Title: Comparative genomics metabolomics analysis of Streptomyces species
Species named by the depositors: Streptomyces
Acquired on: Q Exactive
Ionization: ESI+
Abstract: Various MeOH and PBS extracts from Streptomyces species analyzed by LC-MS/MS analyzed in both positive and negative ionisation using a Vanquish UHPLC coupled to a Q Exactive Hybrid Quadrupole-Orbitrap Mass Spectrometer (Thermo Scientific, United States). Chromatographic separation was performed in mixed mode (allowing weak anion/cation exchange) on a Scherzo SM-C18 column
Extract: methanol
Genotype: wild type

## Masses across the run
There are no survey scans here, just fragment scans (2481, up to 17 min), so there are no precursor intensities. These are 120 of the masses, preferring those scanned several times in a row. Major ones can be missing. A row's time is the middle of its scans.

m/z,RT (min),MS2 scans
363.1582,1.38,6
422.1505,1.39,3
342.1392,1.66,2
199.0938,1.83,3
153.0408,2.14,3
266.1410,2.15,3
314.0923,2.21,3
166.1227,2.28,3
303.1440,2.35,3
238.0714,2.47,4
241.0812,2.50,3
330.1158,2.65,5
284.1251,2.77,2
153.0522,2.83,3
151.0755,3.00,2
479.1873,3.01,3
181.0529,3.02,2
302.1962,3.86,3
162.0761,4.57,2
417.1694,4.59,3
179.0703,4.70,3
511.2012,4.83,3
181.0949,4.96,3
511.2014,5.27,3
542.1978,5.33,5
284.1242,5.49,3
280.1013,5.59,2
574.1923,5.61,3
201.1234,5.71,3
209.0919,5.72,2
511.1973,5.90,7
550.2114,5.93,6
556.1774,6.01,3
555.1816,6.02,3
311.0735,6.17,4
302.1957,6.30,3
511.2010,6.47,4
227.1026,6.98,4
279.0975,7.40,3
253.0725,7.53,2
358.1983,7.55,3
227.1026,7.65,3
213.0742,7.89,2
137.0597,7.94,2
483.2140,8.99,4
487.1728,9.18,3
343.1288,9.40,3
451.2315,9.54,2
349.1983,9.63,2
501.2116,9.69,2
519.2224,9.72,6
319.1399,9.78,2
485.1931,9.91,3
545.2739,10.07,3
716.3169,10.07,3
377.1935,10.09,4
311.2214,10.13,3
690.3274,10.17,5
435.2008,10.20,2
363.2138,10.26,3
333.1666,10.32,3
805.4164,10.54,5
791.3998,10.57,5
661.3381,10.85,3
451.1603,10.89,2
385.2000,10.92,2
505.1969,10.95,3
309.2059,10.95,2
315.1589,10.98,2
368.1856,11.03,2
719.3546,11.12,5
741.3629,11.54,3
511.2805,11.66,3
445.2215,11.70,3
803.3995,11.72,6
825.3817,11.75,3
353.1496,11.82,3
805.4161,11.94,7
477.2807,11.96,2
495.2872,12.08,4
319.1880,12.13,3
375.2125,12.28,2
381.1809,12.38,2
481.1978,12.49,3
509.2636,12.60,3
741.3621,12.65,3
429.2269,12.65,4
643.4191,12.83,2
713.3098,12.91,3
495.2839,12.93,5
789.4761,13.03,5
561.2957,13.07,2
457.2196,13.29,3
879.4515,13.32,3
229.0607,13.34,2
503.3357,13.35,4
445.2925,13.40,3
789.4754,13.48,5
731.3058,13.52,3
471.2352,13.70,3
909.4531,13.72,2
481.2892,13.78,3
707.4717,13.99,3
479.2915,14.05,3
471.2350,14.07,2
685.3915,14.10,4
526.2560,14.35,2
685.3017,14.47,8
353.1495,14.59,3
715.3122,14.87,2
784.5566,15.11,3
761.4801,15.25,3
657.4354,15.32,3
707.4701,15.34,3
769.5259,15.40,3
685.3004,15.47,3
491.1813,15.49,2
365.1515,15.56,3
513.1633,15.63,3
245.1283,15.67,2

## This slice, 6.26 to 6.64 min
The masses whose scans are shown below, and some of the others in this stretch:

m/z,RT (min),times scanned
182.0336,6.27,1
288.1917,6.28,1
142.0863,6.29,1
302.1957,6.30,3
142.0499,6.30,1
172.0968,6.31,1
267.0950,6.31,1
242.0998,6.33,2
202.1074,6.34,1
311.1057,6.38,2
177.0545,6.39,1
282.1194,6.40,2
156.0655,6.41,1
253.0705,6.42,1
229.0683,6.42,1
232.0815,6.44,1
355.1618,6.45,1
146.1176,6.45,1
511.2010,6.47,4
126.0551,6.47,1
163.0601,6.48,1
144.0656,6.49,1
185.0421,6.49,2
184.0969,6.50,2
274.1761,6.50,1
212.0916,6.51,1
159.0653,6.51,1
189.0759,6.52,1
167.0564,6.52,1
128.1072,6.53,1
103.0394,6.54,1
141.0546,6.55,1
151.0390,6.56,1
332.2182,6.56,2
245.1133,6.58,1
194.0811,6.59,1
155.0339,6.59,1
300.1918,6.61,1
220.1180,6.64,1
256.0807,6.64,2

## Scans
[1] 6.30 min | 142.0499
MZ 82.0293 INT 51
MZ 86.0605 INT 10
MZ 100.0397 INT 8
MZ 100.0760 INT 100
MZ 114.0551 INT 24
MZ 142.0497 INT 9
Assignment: The ion is C6H8NO3+. Some main peaks are unassigned, so the spectrum may be mixed.

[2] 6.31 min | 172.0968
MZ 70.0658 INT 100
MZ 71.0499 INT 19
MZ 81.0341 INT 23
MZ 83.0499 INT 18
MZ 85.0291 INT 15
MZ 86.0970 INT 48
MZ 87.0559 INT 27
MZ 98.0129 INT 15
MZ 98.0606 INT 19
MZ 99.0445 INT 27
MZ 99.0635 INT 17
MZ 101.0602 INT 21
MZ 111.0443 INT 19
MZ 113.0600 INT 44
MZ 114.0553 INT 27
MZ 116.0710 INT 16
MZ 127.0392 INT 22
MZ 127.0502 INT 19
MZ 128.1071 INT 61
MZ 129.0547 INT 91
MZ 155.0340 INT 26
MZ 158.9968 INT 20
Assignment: C8H14NO3+; most likely C8H13NO3 as [M+H]+. No structure assigned.
Peak assignments: 70.0658 C4H8N+ loss of C4H6O3; 71.0499 C4H7O+ loss of C4H7NO2; 81.0341 C5H5O+ loss of C3H9NO2; 83.0499 C5H7O+ loss of C3H7NO2; 85.0291 C4H5O2+ loss of C4H9NO; 86.0970 C5H12N+ loss of C3H2O3; 98.0606 C5H8NO+ loss of C3H6O2; 99.0445 C5H7O2+ loss of C3H7NO; 101.0602 C5H9O2+ loss of C3H5NO; 111.0443 C6H7O2+ loss of C2H7NO; 113.0600 C6H9O2+ loss of C2H5NO; 114.0553 C5H8NO2+ loss of C3H6O; 116.0710 C5H10NO2+ loss of C3H4O; 127.0392 C6H7O3+ loss of C2H7N; 128.1071 C7H14NO+ loss of CO2; 129.0547 C6H9O3+ loss of C2H5N

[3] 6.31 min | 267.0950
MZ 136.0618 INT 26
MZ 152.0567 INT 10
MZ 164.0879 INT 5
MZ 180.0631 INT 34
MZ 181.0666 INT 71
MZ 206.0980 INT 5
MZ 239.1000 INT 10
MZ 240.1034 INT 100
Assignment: The ion is C10H16N2NaO5+. This ion alone may not settle the call. Some main peaks are unassigned, so the spectrum may be mixed.

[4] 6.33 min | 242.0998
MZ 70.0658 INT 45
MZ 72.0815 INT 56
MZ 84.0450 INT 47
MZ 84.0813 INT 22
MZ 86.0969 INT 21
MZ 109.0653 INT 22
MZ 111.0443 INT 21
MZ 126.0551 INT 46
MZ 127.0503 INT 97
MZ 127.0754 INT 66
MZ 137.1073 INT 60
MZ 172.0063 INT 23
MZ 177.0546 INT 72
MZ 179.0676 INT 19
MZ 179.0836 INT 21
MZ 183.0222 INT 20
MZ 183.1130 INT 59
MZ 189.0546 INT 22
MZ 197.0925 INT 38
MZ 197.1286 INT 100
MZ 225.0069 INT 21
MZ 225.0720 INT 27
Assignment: Ion formula probably C9H17NNaO5+. A better scan would help confirm this.

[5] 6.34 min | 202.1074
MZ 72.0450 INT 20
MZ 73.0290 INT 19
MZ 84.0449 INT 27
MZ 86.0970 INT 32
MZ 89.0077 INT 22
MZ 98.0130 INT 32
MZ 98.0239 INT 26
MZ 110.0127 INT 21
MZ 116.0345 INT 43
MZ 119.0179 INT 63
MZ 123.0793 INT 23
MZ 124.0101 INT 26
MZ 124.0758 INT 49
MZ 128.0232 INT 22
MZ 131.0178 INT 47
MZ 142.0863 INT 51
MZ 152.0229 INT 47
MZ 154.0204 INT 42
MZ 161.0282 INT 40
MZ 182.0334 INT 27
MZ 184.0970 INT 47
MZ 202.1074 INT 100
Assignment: The ion is C9H16NO4+.

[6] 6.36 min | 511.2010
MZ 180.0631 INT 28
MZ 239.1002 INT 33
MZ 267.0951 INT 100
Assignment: Ion formula probably C20H32N4NaO10+.
Peak assignments: 180.0631 C7H11NNaO3+; 239.1002 C9H16N2NaO4+; 267.0951 C10H16N2NaO5+

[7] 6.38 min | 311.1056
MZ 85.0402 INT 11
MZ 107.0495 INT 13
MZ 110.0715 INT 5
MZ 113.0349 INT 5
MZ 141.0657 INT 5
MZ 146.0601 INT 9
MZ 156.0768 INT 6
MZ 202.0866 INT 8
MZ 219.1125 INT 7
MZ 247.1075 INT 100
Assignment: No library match. Candidate ion formulas, none certain: C14H19N2O4S+ 0.11. Fragments with one fitting formula: 156.0768 C6H10N3O2+, 141.0657 C6H9N2O2+, 110.0715 C5H8N3+, 107.0495 C7H7O+, 85.0402 C3H5N2O+.

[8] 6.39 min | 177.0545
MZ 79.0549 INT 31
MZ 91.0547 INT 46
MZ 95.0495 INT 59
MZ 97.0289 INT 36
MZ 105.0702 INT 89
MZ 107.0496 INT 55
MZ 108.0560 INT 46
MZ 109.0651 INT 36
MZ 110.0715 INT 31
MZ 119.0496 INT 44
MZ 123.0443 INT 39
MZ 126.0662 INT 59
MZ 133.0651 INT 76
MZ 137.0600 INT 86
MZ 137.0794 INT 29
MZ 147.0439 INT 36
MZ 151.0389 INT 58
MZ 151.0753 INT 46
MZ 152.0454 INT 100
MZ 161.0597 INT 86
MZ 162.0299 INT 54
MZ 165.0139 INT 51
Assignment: C10H9O3+; most likely C10H8O3 as [M+H]+. No structure assigned.
Peak assignments: 79.0549 C6H7+ loss of C4H2O3; 91.0547 C7H7+ loss of C3H2O3; 95.0495 C6H7O+ loss of C4H2O2; 97.0289 C5H5O2+ loss of C5H4O; 105.0702 C8H9+ loss of C2O3; 107.0496 C7H7O+ loss of C3H2O2; 119.0496 C8H7O+ loss of C2H2O2; 123.0443 C7H7O2+ loss of C3H2O; 133.0651 C9H9O+ loss of CO2; 147.0439 C9H7O2+ loss of CH2O; 151.0389 C8H7O3+ loss of C2H2

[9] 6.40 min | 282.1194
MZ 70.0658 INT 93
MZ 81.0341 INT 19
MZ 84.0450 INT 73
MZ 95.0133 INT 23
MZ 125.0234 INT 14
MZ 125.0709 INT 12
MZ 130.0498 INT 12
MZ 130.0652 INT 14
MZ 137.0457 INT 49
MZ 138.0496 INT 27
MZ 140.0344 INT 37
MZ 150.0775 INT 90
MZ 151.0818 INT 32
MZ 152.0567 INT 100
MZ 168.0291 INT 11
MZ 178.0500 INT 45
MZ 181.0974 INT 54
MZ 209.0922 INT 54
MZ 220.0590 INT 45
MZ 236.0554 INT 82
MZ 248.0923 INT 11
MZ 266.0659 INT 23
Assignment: Ion formula probably C11H16N5O4+.
Peak assignments: 70.0658 C4H8N+; 81.0341 C5H5O+; 84.0450 C4H6NO+ loss of C7H10N4O3; 95.0133 C5H3O2+ loss of C6H13N5O2; 125.0234 C6H5O3+ loss of C5H11N5O; 125.0709 C6H9N2O+ loss of C5H7N3O3; 130.0498 C5H8NO3+ loss of C6H8N4O; 130.0652 C9H8N+ loss of C2H8N4O4; 137.0457 C5H5N4O+ loss of C6H11NO3; 140.0344 C6H6NO3+ loss of C5H10N4O; 150.0775 C6H8N5+ loss of C5H8O4; 152.0567 C5H6N5O+ loss of C6H10O3; 168.0291 C7H6NO4+ loss of C4H10N4; 178.0500 C9H8NO3+ loss of C2H8N4O; 181.0974 C9H13N2O2+ loss of C2H3N3O2; 209.0922 C10H13N2O3+ loss of CH3N3O; 220.0590 C9H8N4O3+•

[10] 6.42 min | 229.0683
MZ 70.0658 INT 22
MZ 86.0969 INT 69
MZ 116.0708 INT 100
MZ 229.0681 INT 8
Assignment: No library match. No confident formula.

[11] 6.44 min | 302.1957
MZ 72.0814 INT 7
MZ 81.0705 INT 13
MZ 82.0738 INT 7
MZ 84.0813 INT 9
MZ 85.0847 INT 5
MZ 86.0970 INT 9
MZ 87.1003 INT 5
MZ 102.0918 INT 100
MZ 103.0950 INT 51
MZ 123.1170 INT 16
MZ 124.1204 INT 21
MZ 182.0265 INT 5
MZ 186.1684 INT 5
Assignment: [M+H]+ of C15H27NO5; best candidate, uncertain: CC1(C)CC(OC(=O)CCC(=O)O)CC(C)(C)N1CCO.
Chance of each structure for C15H27NO5 [M+H]+: CC1(C)CC(OC(=O)CCC(=O)O)CC(C)(C)N1CCO, p=0.61; CC1(C)CC(O)CC(C)(C)N1CCOC(=O)CCC(=O)O, p=0.05; CCON1C(C)(C)CC(OC(=O)CCC(=O)O)CC1(C)C, p=0.04; CC(O)N1C(C)(C)CC(OC(=O)CCC(=O)O)CC1(C)C, p=0.03; not listed, p=0.27
Peak assignments: 72.0814 C4H10N+; 81.0705 C6H9+; 84.0813 C5H10N+; 86.0970 C5H12N+; 102.0918 C5H12NO+; 123.1170 C9H15+ loss of C6H13NO5

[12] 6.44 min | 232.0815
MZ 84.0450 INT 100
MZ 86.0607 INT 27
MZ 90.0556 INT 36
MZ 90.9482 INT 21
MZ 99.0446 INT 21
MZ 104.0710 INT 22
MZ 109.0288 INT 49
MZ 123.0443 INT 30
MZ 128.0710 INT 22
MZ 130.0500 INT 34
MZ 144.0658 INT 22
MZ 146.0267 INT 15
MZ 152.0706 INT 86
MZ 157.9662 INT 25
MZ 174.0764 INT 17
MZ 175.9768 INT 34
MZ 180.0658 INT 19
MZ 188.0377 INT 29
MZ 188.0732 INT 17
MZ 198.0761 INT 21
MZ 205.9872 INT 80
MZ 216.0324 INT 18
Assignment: Ion formula probably C9H14NO6+.
Peak assignments: 84.0450 C4H6NO+ loss of C5H8O5; 86.0607 C4H8NO+ loss of C5H6O5; 90.0556 C3H8NO2+ loss of C6H6O4; 99.0446 C5H7O2+ loss of C4H7NO4; 104.0710 C4H10NO2+ loss of C5H4O4; 109.0288 C6H5O2+ loss of C3H9NO4; 123.0443 C7H7O2+ loss of C2H7NO4; 128.0710 C6H10NO2+ loss of C3H4O4; 130.0500 C5H8NO3+ loss of C4H6O3; 144.0658 C6H10NO3+ loss of C3H4O3; 152.0706 C8H10NO2+ loss of CH4O4; 174.0764 C7H12NO4+ loss of C2H2O2

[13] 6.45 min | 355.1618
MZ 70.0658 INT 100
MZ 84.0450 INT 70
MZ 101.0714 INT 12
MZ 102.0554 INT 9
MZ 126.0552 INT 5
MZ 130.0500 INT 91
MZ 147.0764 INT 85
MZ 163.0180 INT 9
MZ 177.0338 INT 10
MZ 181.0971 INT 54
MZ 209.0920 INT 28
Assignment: C15H23N4O6+; most likely C15H22N4O6 as [M+H]+. No structure assigned.
Chance of each structure: Glu-Pro-Gln, NC(=O)CCC(NC(=O)C1CCCN1C(=O)C(N)CCC(=O)O)C(=O)O as [M+H-H2O]+, p=0.19; NC(=O)CCC(NC(=O)C1CCCN1C(=O)C1CCC(=O)N1)C(=O)O as [M+H]+ (in silico), p=0.15; not listed, p=0.66
Peak assignments: 70.0658 C4H8N+; 84.0450 C4H6NO+; 101.0714 C4H9N2O+; 102.0554 C4H8NO2+; 126.0552 C6H8NO2+; 130.0500 C5H8NO3+; 147.0764 C5H11N2O3+; 181.0971 C9H13N2O2+ loss of C6H10N2O4; 209.0920 C10H13N2O3+ loss of C5H10N2O3

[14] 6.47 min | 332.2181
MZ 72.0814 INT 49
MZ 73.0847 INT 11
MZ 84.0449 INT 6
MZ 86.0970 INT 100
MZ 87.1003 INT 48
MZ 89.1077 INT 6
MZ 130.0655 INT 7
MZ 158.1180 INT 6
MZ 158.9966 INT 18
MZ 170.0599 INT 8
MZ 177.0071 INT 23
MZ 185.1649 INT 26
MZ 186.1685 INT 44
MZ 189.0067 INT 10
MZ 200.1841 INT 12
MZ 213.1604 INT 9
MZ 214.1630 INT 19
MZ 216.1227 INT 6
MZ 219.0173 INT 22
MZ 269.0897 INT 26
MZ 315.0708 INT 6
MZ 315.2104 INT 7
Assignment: C15H30N3O5+; most likely C15H29N3O5 as [M+H]+. No structure assigned.

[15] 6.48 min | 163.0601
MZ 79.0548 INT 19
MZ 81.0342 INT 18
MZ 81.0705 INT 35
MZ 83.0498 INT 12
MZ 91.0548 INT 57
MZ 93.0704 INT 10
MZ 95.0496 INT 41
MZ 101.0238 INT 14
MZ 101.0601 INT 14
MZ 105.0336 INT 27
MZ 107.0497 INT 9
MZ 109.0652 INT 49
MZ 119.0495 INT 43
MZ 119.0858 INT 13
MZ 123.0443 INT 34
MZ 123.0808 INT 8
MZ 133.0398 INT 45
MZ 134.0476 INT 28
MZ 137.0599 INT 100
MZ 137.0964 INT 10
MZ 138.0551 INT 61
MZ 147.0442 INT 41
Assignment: The ion is C6H11O5+. A better scan would help confirm this. Some main peaks are unassigned, so the spectrum may be mixed.

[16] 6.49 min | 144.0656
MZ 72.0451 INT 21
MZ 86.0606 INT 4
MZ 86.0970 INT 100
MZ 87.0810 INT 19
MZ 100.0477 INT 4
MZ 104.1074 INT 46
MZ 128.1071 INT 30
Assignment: The ion is C6H10NO3+. A better scan would help confirm this. Some main peaks are unassigned, so the spectrum may be mixed.

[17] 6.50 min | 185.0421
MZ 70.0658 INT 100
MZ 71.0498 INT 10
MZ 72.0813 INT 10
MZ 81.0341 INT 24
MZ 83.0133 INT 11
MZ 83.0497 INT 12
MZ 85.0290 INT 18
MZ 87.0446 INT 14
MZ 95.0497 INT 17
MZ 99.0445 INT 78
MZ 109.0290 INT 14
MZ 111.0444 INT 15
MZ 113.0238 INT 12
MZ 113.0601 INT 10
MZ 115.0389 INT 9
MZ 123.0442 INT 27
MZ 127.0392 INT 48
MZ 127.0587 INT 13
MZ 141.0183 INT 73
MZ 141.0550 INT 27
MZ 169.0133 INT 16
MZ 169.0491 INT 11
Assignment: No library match. No confident formula. Fragments with one fitting formula: 141.0183 C6H5O4+, 115.0389 C5H7O3+, 113.0601 C6H9O2+, 113.0238 C5H5O3+, 99.0445 C5H7O2+, 87.0446 C4H7O2+, 85.0290 C4H5O2+, 83.0497 C5H7O+.

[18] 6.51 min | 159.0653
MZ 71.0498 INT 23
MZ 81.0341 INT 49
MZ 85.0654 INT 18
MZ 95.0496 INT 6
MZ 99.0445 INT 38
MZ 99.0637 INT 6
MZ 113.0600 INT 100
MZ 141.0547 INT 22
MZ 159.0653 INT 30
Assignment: C7H11O4+; most likely C7H10O4 as [M+H]+. No structure assigned.
Chance of each structure for C7H10O4 [M+H]+: 3-hydroxy-4-methoxy-2-methyl-2,3-dihydropyran-6-one, COC1=CC(=O)OC(C)C1O, p=0.22; COC1=CC(=O)C(O)CC1O (in silico), p=0.05; not listed, p=0.73
Peak assignments: 71.0498 C4H7O+ loss of C3H4O3; 81.0341 C5H5O+ loss of C2H6O3; 85.0654 C5H9O+ loss of C2H2O3; 95.0496 C6H7O+ loss of CH2O2 + H2O; 99.0445 C5H7O2+ loss of C2H4O2; 113.0600 C6H9O2+ loss of CH2O2; 141.0547 C7H9O3+ loss of H2O; 159.0653 C7H11O4+ (precursor)

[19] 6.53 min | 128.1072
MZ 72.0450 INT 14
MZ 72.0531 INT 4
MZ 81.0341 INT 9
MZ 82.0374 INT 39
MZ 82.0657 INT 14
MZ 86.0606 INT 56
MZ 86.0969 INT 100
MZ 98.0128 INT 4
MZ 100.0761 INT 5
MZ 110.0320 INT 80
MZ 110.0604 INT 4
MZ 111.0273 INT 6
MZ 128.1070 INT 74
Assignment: C7H14NO+; most likely C7H13NO as [M+H]+. No structure assigned.
Peak assignments: 72.0450 C3H6NO+ loss of C4H8; 82.0657 C5H8N+ loss of C2H6O; 86.0606 C4H8NO+ loss of C3H6; 86.0969 C5H12N+ loss of C2H2O; 100.0761 C5H10NO+ loss of C2H4; 128.1070 C7H14NO+ (precursor)

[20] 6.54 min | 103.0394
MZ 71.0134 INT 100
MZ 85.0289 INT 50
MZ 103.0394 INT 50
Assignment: C4H7O3+; most likely C4H6O3 as [M+H]+. No structure assigned.
Chance of each structure for C4H6O3 [M+H]+: Methyl 3-oxopropanoate, COC(=O)CC=O, p=0.10; Acetoacetic acid, CC(=O)CC(=O)O, p=0.03; not listed, p=0.87
Peak assignments: 71.0134 C3H3O2+ loss of CH4O; 85.0289 C4H5O2+ loss of H2O; 103.0394 C4H7O3+ (precursor)

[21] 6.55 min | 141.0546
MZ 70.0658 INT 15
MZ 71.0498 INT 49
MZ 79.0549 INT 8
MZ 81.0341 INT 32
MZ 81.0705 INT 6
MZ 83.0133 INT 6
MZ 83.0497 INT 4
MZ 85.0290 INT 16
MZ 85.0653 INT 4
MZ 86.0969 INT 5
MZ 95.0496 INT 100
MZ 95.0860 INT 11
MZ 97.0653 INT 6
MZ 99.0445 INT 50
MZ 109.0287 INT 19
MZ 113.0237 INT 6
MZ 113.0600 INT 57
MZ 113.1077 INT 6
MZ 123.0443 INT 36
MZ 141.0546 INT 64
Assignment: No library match. No confident formula. Neutral losses: H2O to 123.0443, CO to 113.0600, C2H2O to 99.0445, CH2O2 to 95.0496. Fragments with one fitting formula: 123.0443 C7H7O2+, 113.0600 C6H9O2+, 113.0237 C5H5O3+, 109.0287 C6H5O2+, 99.0445 C5H7O2+, 97.0653 C6H9O+, 95.0496 C6H7O+, 85.0290 C4H5O2+, 83.0133 C4H3O2+.

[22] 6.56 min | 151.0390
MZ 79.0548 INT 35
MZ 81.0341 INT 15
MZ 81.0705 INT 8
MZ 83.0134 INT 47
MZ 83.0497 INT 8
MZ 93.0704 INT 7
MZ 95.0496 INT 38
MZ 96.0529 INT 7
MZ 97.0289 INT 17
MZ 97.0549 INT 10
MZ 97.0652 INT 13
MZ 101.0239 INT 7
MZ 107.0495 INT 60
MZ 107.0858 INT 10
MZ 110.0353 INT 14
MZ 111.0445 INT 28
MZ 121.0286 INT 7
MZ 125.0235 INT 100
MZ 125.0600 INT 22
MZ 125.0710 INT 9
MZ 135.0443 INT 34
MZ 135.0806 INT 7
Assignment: The ion is C8H7O3+.
Peak assignments: 79.0548 C6H7+ loss of C2O3; 81.0341 C5H5O+ loss of C3H2O2; 83.0134 C4H3O2+ loss of C4H4O; 95.0496 C6H7O+ loss of C2O2; 97.0289 C5H5O2+ loss of C3H2O; 101.0239 C4H5O3+ loss of C4H2; 107.0495 C7H7O+ loss of CO2; 121.0286 C7H5O2+ loss of CH2O; 125.0235 C6H5O3+ loss of C2H2

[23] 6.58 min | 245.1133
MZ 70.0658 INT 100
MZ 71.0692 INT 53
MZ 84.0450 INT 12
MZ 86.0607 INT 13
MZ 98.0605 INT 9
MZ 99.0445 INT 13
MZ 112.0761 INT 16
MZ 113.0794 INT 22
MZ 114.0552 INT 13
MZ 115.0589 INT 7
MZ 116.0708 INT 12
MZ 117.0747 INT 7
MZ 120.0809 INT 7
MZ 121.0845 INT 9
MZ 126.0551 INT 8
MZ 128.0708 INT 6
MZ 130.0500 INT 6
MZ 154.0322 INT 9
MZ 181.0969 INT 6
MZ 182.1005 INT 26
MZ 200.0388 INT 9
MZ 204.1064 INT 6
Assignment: Ion formula probably C10H17N2O5+. Class: Carboxylic acids and derivatives.
Chance of each structure for C10H16N2O5 [M+H]+: Prolylglutamic acid, O=C(O)CCC(NC(=O)C1CCCN1)C(=O)O, p=0.09; Glu-Pro, NC(CCC(=O)O)C(=O)N1CCCC1C(=O)O, p=0.07; not listed, p=0.84
Peak assignments: 70.0658 C4H8N+ loss of C6H9NO5; 84.0450 C4H6NO+ loss of C6H11NO4; 86.0607 C4H8NO+ loss of C6H9NO4; 98.0605 C5H8NO+ loss of C5H9NO4; 99.0445 C5H7O2+ loss of C5H10N2O3; 112.0761 C6H10NO+ loss of C4H7NO4; 114.0552 C5H8NO2+ loss of C5H9NO3; 116.0708 C5H10NO2+ loss of C5H7NO3; 120.0809 C8H10N+ loss of C2H7NO5; 126.0551 C6H8NO2+ loss of C4H9NO3; 128.0708 C6H10NO2+ loss of C4H7NO3; 130.0500 C5H8NO3+ loss of C5H9NO2; 181.0969 C9H13N2O2+ loss of CH2O2 + H2O

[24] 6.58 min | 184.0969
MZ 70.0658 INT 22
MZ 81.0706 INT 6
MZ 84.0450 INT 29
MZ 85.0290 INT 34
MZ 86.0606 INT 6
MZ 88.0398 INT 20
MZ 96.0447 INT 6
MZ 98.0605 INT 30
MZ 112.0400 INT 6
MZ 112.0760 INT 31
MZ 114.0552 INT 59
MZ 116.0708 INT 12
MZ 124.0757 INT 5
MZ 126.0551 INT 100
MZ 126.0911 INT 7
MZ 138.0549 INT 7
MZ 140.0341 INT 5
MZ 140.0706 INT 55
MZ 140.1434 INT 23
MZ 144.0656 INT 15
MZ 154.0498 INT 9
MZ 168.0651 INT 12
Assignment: Ion formula probably C9H14NO3+.
Peak assignments: 70.0658 C4H8N+ loss of C5H6O3; 81.0706 C6H9+ loss of C3H5NO3; 84.0450 C4H6NO+ loss of C5H8O2; 85.0290 C4H5O2+ loss of C5H9NO; 86.0606 C4H8NO+ loss of C5H6O2; 88.0398 C3H6NO2+ loss of C6H8O; 96.0447 C5H6NO+ loss of C4H8O2; 98.0605 C5H8NO+ loss of C4H6O2; 112.0400 C5H6NO2+ loss of C4H8O; 112.0760 C6H10NO+ loss of C3H4O2; 114.0552 C5H8NO2+ loss of C4H6O; 116.0708 C5H10NO2+ loss of C4H4O; 124.0757 C7H10NO+ loss of C2H4O2; 126.0551 C6H8NO2+ loss of C3H6O; 126.0911 C7H12NO+ loss of C2H2O2; 138.0549 C7H8NO2+ loss of C2H6O; 140.0341 C6H6NO3+ loss of C3H8; 140.0706 C7H10NO2+ loss of C2H4O; 144.0656 C6H10NO3+ loss of C3H4; 154.0498 C7H8NO3+ loss of C2H6; 168.0651 C8H10NO3+ loss of CH4

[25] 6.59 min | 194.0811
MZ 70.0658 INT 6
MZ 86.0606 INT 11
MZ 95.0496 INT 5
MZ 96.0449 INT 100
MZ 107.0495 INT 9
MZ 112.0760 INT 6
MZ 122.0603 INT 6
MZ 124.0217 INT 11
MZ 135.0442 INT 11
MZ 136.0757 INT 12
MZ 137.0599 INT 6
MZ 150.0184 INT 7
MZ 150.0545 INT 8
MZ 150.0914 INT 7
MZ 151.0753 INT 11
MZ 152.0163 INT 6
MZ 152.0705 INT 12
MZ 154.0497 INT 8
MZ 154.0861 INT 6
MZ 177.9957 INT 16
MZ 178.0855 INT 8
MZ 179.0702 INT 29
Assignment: C10H12NO3+; most likely C10H11NO3 as [M+H]+. No structure assigned.
Peak assignments: 70.0658 C4H8N+ loss of C6H4O3; 86.0606 C4H8NO+ loss of C6H4O2; 95.0496 C6H7O+ loss of C4H5NO2; 96.0449 C5H6NO+ loss of C5H6O2; 107.0495 C7H7O+ loss of C3H5NO2; 112.0760 C6H10NO+ loss of C4H2O2; 122.0603 C7H8NO+ loss of C3H4O2; 135.0442 C8H7O2+ loss of C2H5NO; 136.0757 C8H10NO+ loss of C2H2O2; 137.0599 C8H9O2+ loss of C2H3NO; 150.0184 C7H4NO3+ loss of C3H8; 150.0545 C8H8NO2+ loss of C2H4O; 150.0914 C9H12NO+ loss of CO2; 151.0753 C9H11O2+ loss of HNCO; 152.0705 C8H10NO2+ loss of C2H2O; 154.0497 C7H8NO3+ loss of C3H4

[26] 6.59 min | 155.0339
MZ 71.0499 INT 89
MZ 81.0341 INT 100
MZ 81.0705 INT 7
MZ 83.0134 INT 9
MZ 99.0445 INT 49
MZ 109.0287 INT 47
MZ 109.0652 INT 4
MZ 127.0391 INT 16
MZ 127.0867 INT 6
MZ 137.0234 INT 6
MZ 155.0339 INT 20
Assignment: [M+H]+ of C7H6O4; best candidate, uncertain: patulin, O=C1C=C2C(=CCOC2O)O1.
Chance of each structure for C7H6O4 [M+H]+: patulin, O=C1C=C2C(=CCOC2O)O1, p=0.51; neopatulin, O=C1C=C2COC(O)C=C2O1, p=0.06; not listed, p=0.43
Peak assignments: 71.0499 C4H7O+ loss of C3O3; 81.0341 C5H5O+ loss of C2H2O3; 83.0134 C4H3O2+ loss of C3H4O2; 99.0445 C5H7O2+ loss of C2O2; 109.0287 C6H5O2+ loss of CH2O2; 127.0391 C6H7O3+ loss of CO; 137.0234 C7H5O3+ loss of H2O; 155.0339 C7H7O4+ (precursor)

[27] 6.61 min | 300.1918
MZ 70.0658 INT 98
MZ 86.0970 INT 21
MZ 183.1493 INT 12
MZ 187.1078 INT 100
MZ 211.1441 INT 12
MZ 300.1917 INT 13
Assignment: C14H26N3O4+; most likely C14H25N3O4 as [M+H]+. No structure assigned. Class: Carboxylic acids and derivatives.
Chance of each structure for C14H25N3O4 [M+H]+: Ile-Pro-Ala, CCC(C)C(N)C(=O)N1CCCC1C(=O)NC(C)C(=O)O, p=0.16; Leu-Pro-Ala, CC(C)CC(N)C(=O)N1CCCC1C(=O)NC(C)C(=O)O, p=0.11; not listed, p=0.73
Peak assignments: 70.0658 C4H8N+; 86.0970 C5H12N+; 183.1493 C10H19N2O+ loss of C4H7NO3; 187.1078 C8H15N2O3+ loss of C6H11NO; 211.1441 C11H19N2O2+ loss of C3H7NO2; 300.1917 C14H26N3O4+ (precursor)

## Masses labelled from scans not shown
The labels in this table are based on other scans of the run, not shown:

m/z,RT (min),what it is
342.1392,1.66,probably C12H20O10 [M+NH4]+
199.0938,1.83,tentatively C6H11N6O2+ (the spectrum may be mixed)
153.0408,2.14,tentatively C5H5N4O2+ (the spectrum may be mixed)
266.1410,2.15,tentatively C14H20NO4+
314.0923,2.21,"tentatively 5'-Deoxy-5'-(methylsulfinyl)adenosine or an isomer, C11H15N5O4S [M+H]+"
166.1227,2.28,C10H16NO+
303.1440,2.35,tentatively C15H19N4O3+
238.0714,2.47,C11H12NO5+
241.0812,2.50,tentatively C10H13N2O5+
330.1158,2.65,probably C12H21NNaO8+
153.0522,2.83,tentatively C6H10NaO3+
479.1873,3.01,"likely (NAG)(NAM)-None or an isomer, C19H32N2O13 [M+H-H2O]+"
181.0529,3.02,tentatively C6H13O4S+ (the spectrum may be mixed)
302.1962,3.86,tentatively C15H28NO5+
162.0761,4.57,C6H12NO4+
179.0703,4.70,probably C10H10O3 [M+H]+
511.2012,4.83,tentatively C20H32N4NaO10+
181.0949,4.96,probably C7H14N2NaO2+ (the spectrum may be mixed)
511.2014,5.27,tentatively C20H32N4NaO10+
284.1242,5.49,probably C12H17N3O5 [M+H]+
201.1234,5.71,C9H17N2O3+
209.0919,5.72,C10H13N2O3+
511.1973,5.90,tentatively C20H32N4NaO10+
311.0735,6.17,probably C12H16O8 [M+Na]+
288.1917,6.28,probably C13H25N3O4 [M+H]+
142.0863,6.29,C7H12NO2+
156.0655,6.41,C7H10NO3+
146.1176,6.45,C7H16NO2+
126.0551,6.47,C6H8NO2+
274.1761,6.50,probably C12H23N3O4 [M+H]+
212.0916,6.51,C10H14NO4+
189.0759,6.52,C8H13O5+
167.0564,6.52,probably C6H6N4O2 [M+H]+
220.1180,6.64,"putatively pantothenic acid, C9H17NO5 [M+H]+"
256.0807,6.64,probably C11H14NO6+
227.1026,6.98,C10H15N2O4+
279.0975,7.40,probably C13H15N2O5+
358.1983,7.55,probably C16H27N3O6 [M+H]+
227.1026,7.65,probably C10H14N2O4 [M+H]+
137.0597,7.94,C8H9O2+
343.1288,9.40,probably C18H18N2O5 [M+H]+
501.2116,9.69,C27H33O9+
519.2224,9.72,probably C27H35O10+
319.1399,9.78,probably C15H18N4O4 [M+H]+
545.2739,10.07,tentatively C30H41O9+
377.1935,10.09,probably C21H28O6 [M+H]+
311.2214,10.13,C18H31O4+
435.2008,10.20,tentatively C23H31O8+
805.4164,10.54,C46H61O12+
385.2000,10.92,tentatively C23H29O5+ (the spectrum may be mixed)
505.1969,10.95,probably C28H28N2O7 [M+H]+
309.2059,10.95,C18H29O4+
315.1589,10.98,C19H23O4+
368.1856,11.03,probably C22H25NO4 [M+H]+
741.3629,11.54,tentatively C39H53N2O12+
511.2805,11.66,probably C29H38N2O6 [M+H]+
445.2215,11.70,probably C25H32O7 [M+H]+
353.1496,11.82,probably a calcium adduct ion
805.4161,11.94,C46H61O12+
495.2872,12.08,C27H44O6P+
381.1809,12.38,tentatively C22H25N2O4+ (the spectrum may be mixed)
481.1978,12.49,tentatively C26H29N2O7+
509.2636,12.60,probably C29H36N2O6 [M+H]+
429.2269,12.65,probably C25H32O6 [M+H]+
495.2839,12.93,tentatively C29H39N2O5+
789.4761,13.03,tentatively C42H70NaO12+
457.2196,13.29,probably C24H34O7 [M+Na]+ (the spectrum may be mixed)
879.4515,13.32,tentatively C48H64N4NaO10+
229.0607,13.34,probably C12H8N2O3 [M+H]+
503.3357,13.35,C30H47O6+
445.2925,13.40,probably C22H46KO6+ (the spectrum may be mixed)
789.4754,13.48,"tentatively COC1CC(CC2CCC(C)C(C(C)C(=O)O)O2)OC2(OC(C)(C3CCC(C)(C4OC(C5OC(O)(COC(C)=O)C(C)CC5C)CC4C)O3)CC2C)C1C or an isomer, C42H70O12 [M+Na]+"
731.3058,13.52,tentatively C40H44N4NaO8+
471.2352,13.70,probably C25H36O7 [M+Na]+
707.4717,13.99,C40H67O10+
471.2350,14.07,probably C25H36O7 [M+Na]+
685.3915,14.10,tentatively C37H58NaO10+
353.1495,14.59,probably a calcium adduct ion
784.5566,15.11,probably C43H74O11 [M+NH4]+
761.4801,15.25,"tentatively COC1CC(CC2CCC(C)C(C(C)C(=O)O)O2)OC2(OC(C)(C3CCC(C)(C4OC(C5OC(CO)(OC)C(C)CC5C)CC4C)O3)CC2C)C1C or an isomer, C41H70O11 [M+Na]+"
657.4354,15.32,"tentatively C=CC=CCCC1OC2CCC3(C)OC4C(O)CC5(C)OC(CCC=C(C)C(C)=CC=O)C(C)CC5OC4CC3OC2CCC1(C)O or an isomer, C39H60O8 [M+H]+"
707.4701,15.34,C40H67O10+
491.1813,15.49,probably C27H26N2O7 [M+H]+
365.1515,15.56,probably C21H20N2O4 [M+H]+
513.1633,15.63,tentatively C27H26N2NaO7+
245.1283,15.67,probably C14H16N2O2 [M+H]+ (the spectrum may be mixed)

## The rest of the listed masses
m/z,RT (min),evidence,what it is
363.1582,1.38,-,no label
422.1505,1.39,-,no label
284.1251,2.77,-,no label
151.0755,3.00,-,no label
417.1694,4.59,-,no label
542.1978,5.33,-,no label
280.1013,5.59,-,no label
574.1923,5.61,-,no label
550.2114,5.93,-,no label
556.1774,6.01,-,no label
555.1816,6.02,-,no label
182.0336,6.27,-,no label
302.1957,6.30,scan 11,"tentatively CC1(C)CC(OC(=O)CCC(=O)O)CC(C)(C)N1CCO, C15H27NO5 [M+H]+, usually a lab contaminant"
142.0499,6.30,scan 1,probably C6H8NO3+ (the spectrum may be mixed)
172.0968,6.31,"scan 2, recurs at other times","probably C8H13NO3 [M+H]+ (perhaps background, or a peak's tail)"
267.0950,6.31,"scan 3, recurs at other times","probably C10H16N2NaO5+ (the spectrum may be mixed) (perhaps background, or a peak's tail)"
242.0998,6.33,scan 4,tentatively C9H17NNaO5+
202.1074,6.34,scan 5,probably C9H16NO4+
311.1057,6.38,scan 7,no label
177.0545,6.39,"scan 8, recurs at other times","probably C10H8O3 [M+H]+ (perhaps background, or a peak's tail)"
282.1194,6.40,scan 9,tentatively C11H16N5O4+
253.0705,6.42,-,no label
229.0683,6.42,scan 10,no label
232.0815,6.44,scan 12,tentatively C9H14NO6+
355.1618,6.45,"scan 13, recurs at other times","probably C15H22N4O6 [M+H]+ (perhaps background, or a peak's tail)"
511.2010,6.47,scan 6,tentatively C20H32N4NaO10+
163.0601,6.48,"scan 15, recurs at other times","probably C6H11O5+ (the spectrum may be mixed) (perhaps background, or a peak's tail)"
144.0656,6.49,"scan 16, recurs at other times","probably C6H10NO3+ (the spectrum may be mixed) (perhaps background, or a peak's tail)"
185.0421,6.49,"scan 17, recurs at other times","no label (perhaps background, or a peak's tail)"
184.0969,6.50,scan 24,tentatively C9H14NO3+
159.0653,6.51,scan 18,probably C7H10O4 [M+H]+
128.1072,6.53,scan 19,probably C7H13NO [M+H]+
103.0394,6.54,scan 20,probably C4H6O3 [M+H]+
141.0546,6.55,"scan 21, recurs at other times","no label (perhaps background, or a peak's tail)"
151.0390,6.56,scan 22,C8H7O3+
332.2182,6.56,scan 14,probably C15H29N3O5 [M+H]+
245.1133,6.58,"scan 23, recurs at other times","tentatively C10H17N2O5+ (perhaps background, or a peak's tail)"
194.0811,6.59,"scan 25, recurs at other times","probably C10H11NO3 [M+H]+ (perhaps background, or a peak's tail)"
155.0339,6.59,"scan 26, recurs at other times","tentatively patulin, C7H6O4 [M+H]+ (perhaps background, or a peak's tail)"
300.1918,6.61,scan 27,probably C14H25N3O4 [M+H]+
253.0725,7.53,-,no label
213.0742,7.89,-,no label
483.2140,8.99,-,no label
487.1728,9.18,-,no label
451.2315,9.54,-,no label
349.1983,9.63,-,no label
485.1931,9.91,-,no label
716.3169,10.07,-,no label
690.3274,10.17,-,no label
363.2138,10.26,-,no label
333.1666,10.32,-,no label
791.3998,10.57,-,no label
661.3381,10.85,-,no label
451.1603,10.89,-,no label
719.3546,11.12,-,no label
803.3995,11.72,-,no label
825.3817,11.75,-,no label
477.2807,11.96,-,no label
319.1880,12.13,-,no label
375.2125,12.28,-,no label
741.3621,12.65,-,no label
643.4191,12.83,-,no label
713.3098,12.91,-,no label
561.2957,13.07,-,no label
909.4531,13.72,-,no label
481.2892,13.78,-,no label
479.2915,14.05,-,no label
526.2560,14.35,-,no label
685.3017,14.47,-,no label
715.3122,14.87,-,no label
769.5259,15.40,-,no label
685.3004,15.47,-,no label